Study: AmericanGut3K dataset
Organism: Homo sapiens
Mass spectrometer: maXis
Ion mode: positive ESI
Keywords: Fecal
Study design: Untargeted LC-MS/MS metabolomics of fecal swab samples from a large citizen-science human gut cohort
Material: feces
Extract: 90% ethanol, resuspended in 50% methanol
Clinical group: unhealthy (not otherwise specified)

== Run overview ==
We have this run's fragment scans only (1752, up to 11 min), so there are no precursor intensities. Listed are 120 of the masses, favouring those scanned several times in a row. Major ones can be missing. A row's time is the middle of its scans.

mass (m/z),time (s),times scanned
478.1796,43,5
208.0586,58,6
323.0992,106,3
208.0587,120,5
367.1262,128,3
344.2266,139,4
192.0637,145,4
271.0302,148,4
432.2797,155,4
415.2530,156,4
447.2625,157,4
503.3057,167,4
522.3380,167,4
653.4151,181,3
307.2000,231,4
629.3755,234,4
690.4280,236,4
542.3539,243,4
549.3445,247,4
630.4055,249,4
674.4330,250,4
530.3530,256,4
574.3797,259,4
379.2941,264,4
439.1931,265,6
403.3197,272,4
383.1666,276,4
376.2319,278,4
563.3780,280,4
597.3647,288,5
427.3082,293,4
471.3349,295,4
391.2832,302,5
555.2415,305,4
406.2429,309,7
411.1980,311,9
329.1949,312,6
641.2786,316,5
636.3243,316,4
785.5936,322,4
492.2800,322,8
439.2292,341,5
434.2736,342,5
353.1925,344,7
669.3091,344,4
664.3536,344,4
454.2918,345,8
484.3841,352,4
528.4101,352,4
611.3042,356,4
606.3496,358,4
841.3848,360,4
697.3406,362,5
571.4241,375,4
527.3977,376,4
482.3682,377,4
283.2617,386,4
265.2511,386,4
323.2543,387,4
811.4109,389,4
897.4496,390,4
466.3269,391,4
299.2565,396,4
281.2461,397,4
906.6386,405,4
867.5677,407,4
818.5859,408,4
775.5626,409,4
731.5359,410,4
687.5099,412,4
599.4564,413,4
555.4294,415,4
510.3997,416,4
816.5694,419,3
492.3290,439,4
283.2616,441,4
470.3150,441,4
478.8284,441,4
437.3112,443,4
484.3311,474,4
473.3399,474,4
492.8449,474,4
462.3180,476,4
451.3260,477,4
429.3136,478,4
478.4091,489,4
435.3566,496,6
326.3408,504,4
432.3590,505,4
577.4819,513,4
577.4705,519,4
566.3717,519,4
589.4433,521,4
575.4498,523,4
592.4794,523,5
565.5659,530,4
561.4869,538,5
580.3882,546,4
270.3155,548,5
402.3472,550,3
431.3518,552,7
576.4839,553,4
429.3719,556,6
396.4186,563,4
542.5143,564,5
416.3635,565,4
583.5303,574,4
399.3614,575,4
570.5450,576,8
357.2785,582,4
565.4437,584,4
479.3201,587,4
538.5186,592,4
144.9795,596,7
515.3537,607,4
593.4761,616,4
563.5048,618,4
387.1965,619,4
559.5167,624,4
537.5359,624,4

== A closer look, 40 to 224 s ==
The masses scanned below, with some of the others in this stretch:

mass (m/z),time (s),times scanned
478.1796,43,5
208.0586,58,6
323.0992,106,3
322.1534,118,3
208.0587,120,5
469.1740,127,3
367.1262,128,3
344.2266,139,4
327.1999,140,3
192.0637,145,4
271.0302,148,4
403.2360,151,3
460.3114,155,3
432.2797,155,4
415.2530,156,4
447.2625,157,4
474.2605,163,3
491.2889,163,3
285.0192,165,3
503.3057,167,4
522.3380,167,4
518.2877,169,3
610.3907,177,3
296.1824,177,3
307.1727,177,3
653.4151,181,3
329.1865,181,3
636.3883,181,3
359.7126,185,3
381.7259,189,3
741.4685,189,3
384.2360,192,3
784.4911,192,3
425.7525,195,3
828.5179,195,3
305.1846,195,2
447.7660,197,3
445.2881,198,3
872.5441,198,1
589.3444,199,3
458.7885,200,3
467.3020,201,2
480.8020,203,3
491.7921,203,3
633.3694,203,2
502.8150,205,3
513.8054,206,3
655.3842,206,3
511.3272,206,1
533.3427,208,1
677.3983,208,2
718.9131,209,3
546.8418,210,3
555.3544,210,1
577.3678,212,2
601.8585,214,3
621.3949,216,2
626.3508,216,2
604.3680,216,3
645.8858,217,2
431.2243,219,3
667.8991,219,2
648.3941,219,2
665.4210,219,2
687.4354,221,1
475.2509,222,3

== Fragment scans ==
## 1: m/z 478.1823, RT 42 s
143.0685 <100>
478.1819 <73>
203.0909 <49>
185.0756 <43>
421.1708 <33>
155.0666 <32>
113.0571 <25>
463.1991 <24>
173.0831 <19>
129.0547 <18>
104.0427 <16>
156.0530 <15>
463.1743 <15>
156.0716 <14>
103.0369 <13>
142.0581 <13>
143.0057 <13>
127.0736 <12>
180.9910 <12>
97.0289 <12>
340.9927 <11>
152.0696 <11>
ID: Small ions: 129.0547 C6H9O3+, 97.0289 C5H5O2+.

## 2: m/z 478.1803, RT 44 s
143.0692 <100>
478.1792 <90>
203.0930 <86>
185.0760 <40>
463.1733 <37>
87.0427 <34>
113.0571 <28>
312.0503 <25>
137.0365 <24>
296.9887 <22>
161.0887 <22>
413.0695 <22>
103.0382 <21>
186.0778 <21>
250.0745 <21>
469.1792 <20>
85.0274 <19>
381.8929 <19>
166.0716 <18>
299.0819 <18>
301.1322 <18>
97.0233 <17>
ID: Small ions: 103.0382 C4H7O3+, 85.0274 C4H5O2+.

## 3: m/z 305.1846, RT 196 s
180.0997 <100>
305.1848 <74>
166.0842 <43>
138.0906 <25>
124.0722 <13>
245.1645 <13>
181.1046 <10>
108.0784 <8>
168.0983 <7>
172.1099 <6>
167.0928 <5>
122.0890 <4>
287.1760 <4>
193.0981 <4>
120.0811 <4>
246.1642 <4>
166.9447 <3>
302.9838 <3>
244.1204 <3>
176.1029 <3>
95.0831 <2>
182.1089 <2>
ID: Ion formula probably C17H25N2O3+. A better scan would help confirm this. Some main peaks are unassigned, so the spectrum may be mixed.

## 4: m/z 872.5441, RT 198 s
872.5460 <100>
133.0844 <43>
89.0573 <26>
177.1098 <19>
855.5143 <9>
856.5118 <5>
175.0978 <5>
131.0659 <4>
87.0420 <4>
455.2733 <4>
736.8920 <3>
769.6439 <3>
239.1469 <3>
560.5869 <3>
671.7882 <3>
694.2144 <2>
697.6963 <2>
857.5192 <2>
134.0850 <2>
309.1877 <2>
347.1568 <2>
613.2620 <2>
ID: Ion formula probably C38H82NO20+. A better scan would help confirm this.

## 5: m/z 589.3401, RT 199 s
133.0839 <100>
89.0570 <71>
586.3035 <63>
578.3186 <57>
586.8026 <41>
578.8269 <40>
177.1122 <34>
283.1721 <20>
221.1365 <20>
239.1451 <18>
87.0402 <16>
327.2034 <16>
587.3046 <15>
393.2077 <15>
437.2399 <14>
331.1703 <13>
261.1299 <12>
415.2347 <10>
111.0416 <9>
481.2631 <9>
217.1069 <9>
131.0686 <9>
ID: Composition C26H53O14+; not identified further. A better scan would help confirm this. Some main peaks are unassigned, so the spectrum may be mixed.

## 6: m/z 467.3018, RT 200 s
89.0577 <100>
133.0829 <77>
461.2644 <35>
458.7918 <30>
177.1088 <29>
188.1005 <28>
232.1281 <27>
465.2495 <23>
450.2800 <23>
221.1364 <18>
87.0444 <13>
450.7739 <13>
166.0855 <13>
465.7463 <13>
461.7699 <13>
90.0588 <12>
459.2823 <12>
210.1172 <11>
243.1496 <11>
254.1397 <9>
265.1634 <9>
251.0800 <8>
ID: Ion formula probably C26H43O7+. A better scan would help confirm this. Some main peaks are unassigned, so the spectrum may be mixed.

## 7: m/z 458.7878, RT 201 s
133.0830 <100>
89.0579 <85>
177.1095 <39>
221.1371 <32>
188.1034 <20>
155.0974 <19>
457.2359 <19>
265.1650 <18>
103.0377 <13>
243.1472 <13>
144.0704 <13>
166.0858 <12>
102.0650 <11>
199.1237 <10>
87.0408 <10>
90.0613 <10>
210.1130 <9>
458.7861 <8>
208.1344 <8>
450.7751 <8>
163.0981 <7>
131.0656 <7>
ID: Small ions: 102.0650 C3H8N3O+.

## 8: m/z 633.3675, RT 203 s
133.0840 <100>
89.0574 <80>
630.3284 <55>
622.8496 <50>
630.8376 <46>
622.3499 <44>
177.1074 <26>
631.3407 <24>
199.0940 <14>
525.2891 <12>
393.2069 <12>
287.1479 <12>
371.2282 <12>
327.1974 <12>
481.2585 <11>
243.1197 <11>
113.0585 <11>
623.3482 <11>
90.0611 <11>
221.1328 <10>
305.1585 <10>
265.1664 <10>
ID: Ion formula probably C28H57O15+. A better scan would help confirm this. Some main peaks are unassigned, so the spectrum may be mixed.

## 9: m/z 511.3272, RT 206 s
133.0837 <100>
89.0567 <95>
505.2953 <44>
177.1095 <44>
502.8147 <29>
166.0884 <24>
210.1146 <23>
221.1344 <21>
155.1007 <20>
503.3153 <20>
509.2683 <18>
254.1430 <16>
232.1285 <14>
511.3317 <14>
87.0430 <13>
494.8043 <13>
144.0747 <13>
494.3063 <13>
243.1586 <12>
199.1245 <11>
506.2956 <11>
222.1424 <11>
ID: Ion formula probably C28H47O8+. A better scan would help confirm this. Some main peaks are unassigned, so the spectrum may be mixed.

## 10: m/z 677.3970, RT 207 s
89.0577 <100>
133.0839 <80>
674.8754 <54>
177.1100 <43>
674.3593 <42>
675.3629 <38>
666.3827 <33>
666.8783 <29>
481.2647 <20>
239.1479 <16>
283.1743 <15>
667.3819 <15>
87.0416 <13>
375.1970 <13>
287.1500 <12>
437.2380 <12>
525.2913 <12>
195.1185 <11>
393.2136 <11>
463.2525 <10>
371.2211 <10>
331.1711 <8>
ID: Ion formula probably C30H61O16+. A better scan would help confirm this. Some main peaks are unassigned, so the spectrum may be mixed.

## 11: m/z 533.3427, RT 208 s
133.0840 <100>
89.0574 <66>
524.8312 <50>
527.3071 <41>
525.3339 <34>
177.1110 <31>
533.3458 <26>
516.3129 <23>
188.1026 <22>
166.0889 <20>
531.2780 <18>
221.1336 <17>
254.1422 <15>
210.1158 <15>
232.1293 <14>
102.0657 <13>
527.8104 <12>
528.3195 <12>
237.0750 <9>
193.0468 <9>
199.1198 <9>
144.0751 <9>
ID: Neutral losses: NH3 to 516.3129. Small ions: 102.0657 C3H8N3O+.

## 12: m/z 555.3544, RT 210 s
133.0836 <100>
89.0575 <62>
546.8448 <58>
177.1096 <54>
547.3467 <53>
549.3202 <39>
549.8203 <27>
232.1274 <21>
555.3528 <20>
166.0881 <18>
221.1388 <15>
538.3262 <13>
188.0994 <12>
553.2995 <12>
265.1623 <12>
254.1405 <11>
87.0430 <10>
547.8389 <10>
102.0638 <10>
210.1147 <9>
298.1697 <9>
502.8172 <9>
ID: Ion formula probably C30H51O9+. A better scan would help confirm this. Some main peaks are unassigned, so the spectrum may be mixed.

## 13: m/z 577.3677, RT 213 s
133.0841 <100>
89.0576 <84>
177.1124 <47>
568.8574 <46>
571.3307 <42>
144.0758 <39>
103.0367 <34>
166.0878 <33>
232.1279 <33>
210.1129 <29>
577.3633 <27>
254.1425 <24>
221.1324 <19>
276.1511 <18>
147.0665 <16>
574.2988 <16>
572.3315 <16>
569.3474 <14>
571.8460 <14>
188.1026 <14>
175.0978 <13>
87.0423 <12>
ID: Small ions: 144.0758 C5H10N3O2+.

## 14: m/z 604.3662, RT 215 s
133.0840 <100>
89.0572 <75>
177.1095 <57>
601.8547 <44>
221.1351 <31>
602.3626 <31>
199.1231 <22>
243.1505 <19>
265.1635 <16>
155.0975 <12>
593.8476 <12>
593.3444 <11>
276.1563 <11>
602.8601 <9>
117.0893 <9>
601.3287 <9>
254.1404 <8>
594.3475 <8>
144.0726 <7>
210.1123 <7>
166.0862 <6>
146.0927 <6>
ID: Ion formula probably C30H54NO11+. A better scan would help confirm this. Some main peaks are unassigned, so the spectrum may be mixed.

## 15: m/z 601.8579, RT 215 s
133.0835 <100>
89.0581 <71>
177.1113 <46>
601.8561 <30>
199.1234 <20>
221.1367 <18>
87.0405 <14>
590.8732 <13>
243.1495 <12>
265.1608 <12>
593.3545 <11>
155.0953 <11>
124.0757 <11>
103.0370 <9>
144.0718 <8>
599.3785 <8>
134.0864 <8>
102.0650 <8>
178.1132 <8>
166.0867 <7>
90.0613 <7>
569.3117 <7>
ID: Small ions: 166.0867 C9H12NO2+, 124.0757 C7H10NO+, 102.0650 C3H8N3O+.

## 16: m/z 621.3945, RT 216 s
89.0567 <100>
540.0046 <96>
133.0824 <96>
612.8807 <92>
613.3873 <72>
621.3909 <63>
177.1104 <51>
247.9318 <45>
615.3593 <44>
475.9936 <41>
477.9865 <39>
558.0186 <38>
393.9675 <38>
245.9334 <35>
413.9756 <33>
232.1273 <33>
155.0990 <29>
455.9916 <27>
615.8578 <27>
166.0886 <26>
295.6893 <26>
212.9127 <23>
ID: Ion formula probably C30H57N2O11+. Another ion of the same compound would help confirm this. Some main peaks are unassigned, so the spectrum may be mixed.

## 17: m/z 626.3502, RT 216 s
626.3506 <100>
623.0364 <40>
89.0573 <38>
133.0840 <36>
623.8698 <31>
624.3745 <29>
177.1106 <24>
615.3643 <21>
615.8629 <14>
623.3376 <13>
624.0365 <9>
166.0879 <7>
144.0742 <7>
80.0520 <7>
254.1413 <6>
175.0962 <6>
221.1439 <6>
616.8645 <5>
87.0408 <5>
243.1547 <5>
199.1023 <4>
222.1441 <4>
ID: Ion formula probably C30H53NNaO11+. Another ion of the same compound would help confirm this. Some main peaks are unassigned, so the spectrum may be mixed.

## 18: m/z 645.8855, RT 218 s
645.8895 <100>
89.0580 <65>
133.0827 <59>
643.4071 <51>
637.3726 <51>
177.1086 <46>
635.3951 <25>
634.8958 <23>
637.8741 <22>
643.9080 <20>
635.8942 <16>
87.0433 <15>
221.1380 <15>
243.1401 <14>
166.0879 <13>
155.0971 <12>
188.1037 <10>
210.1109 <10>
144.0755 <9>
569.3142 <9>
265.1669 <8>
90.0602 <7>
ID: Small ions: 144.0755 C5H10N3O2+, 87.0433 C4H7O2+.

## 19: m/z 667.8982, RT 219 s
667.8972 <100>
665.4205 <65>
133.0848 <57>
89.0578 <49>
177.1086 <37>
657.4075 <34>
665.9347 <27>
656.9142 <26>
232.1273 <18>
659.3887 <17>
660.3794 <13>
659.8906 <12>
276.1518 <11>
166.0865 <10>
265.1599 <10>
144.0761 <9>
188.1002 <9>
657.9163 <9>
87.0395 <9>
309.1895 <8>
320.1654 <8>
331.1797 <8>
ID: Small ions: 144.0761 C5H10N3O2+.

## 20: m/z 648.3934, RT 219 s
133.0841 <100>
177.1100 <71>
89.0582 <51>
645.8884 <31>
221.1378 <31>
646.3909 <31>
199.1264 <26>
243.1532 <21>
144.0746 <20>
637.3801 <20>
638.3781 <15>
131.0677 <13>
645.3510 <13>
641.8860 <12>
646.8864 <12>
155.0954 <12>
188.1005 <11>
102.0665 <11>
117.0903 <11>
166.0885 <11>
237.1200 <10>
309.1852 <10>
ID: Ion formula probably C32H58NO12+. A better scan would help confirm this. Some main peaks are unassigned, so the spectrum may be mixed.

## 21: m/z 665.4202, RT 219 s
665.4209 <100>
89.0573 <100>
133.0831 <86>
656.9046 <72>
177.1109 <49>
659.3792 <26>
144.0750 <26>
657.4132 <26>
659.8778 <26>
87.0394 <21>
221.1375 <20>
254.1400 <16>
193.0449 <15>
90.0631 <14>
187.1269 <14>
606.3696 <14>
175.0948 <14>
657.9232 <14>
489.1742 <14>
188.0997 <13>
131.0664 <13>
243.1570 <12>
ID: Ion formula probably C32H66KO11+. A better scan would help confirm this. Some main peaks are unassigned, so the spectrum may be mixed.

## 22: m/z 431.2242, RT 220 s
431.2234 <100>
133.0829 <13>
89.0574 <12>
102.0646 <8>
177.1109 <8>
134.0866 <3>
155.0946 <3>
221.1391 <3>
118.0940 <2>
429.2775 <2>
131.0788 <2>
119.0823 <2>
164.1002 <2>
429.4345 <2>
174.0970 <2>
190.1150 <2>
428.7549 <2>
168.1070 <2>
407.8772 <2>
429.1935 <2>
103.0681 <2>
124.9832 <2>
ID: Ion formula probably C19H36NaO9+. Another ion of the same compound would help confirm this.

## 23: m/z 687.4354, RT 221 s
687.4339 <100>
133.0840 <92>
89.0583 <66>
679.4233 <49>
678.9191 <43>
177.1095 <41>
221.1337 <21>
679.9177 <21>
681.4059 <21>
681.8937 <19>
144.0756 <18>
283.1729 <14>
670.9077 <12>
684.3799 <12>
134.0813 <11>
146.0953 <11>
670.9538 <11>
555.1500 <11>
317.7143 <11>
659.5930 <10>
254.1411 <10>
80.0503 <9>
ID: Small ions: 146.0953 C10H12N+, 144.0756 C5H10N3O2+, 134.0813 C5H12NO3+, 80.0503 C5H6N+.

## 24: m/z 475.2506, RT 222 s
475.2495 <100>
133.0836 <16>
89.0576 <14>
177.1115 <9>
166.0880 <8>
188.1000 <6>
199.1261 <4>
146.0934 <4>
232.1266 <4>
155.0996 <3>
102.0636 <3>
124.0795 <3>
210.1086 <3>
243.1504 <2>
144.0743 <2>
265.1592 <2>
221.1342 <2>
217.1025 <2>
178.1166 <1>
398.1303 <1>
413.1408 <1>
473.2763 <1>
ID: Ion formula probably C21H40NaO10+. Another ion of the same compound would help confirm this.

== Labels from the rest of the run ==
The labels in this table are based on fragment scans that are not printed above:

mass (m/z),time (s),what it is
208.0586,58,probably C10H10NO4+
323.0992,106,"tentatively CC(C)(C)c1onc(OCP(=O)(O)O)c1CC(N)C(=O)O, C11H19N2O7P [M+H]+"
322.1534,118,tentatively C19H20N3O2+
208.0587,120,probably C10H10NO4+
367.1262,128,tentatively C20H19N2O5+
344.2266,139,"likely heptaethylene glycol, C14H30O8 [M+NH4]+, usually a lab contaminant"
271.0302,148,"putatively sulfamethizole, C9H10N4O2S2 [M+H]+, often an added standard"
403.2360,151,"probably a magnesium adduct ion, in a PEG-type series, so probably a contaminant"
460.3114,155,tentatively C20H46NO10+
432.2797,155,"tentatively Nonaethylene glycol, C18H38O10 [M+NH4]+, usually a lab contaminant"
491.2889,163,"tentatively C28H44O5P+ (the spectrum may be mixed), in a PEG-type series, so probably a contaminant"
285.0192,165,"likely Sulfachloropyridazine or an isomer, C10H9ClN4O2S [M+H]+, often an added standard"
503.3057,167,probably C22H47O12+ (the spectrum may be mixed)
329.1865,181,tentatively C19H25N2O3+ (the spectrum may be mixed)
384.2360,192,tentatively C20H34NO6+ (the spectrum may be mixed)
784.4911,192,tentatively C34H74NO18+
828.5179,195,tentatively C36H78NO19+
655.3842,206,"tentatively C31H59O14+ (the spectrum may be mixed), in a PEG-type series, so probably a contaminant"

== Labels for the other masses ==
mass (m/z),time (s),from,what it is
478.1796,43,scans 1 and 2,unassigned
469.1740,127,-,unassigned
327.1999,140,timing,"probably [M+H]+ of the molecule that gives 344.2266 (likely heptaethylene glycol), usually a lab contaminant"
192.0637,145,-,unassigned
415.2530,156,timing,"probably [M+H]+ of the molecule that gives 432.2797 (tentatively Nonaethylene glycol), usually a lab contaminant"
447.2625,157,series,"likely a PEG-type polymer or detergent, one of a series with steps of C2H4O"
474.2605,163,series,"likely a PEG-type polymer or detergent, one of a series with steps of C2H4O"
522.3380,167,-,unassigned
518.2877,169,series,"likely a PEG-type polymer or detergent, one of a series with steps of C2H4O"
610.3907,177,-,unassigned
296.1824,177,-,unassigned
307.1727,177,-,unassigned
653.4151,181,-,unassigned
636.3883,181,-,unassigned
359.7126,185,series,"likely a PEG-type polymer or detergent, one of a series with steps of C2H4O"
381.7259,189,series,"likely a PEG-type polymer or detergent, one of a series with steps of C2H4O"
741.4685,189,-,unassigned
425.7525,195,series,"likely a PEG-type polymer or detergent, one of a series with steps of C2H4O"
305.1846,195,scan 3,tentatively C17H25N2O3+ (the spectrum may be mixed)
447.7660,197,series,"likely a PEG-type polymer or detergent, one of a series with steps of C2H4O"
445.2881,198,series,"likely a PEG-type polymer or detergent, one of a series with steps of C2H4O"
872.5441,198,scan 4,tentatively C38H82NO20+
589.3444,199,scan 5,"probably C26H53O14+ (the spectrum may be mixed), in a PEG-type series, so probably a contaminant"
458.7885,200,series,"likely a PEG-type polymer or detergent, one of a series with steps of C2H4O"
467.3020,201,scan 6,"tentatively C26H43O7+ (the spectrum may be mixed), in a PEG-type series, so probably a contaminant"
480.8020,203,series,"likely a PEG-type polymer or detergent, one of a series with steps of C2H4O"
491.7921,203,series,"likely a PEG-type polymer or detergent, one of a series with steps of C2H4O"
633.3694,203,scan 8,"tentatively C28H57O15+ (the spectrum may be mixed), in a PEG-type series, so probably a contaminant"
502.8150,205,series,"likely a PEG-type polymer or detergent, one of a series with steps of C2H4O"
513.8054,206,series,"likely a PEG-type polymer or detergent, one of a series with steps of C2H4O"
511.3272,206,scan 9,"tentatively C28H47O8+ (the spectrum may be mixed), in a PEG-type series, so probably a contaminant"
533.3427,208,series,"likely a PEG-type polymer or detergent, one of a series with steps of C2H4O"
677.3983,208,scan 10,"tentatively C30H61O16+ (the spectrum may be mixed), in a PEG-type series, so probably a contaminant"
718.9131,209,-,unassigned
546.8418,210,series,"likely a PEG-type polymer or detergent, one of a series with steps of C2H4O"
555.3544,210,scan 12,"tentatively C30H51O9+ (the spectrum may be mixed), in a PEG-type series, so probably a contaminant"
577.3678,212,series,"likely a PEG-type polymer or detergent, one of a series with steps of C2H4O"
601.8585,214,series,"likely a PEG-type polymer or detergent, one of a series with steps of C2H4O"
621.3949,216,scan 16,tentatively C30H57N2O11+ (the spectrum may be mixed)
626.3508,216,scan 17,tentatively C30H53NNaO11+ (the spectrum may be mixed)
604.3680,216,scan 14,"tentatively C30H54NO11+ (the spectrum may be mixed), in a PEG-type series, so probably a contaminant"
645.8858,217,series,"likely a PEG-type polymer or detergent, one of a series with steps of C2H4O"
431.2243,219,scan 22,"tentatively C19H36NaO9+, in a PEG-type series, so probably a contaminant"
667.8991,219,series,"likely a PEG-type polymer or detergent, one of a series with steps of C2H4O"
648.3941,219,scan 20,"tentatively C32H58NO12+ (the spectrum may be mixed), in a PEG-type series, so probably a contaminant"
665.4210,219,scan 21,"tentatively C32H66KO11+ (the spectrum may be mixed), in a PEG-type series, so probably a contaminant"
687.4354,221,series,"likely a PEG-type polymer or detergent, one of a series with steps of C2H4O"
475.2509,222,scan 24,"tentatively C21H40NaO10+, in a PEG-type series, so probably a contaminant"

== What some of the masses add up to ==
- At 139 s, 2 masses probably come from one molecule, likely heptaethylene glycol (C14H30O8), usually a lab contaminant: 344.2266 [M+NH4]+ and 327.1999 [M+H]+.
- At 155 s, 2 masses probably come from one molecule, tentatively Nonaethylene glycol (C18H38O10), usually a lab contaminant: 432.2797 [M+NH4]+ and 415.2530 [M+H]+.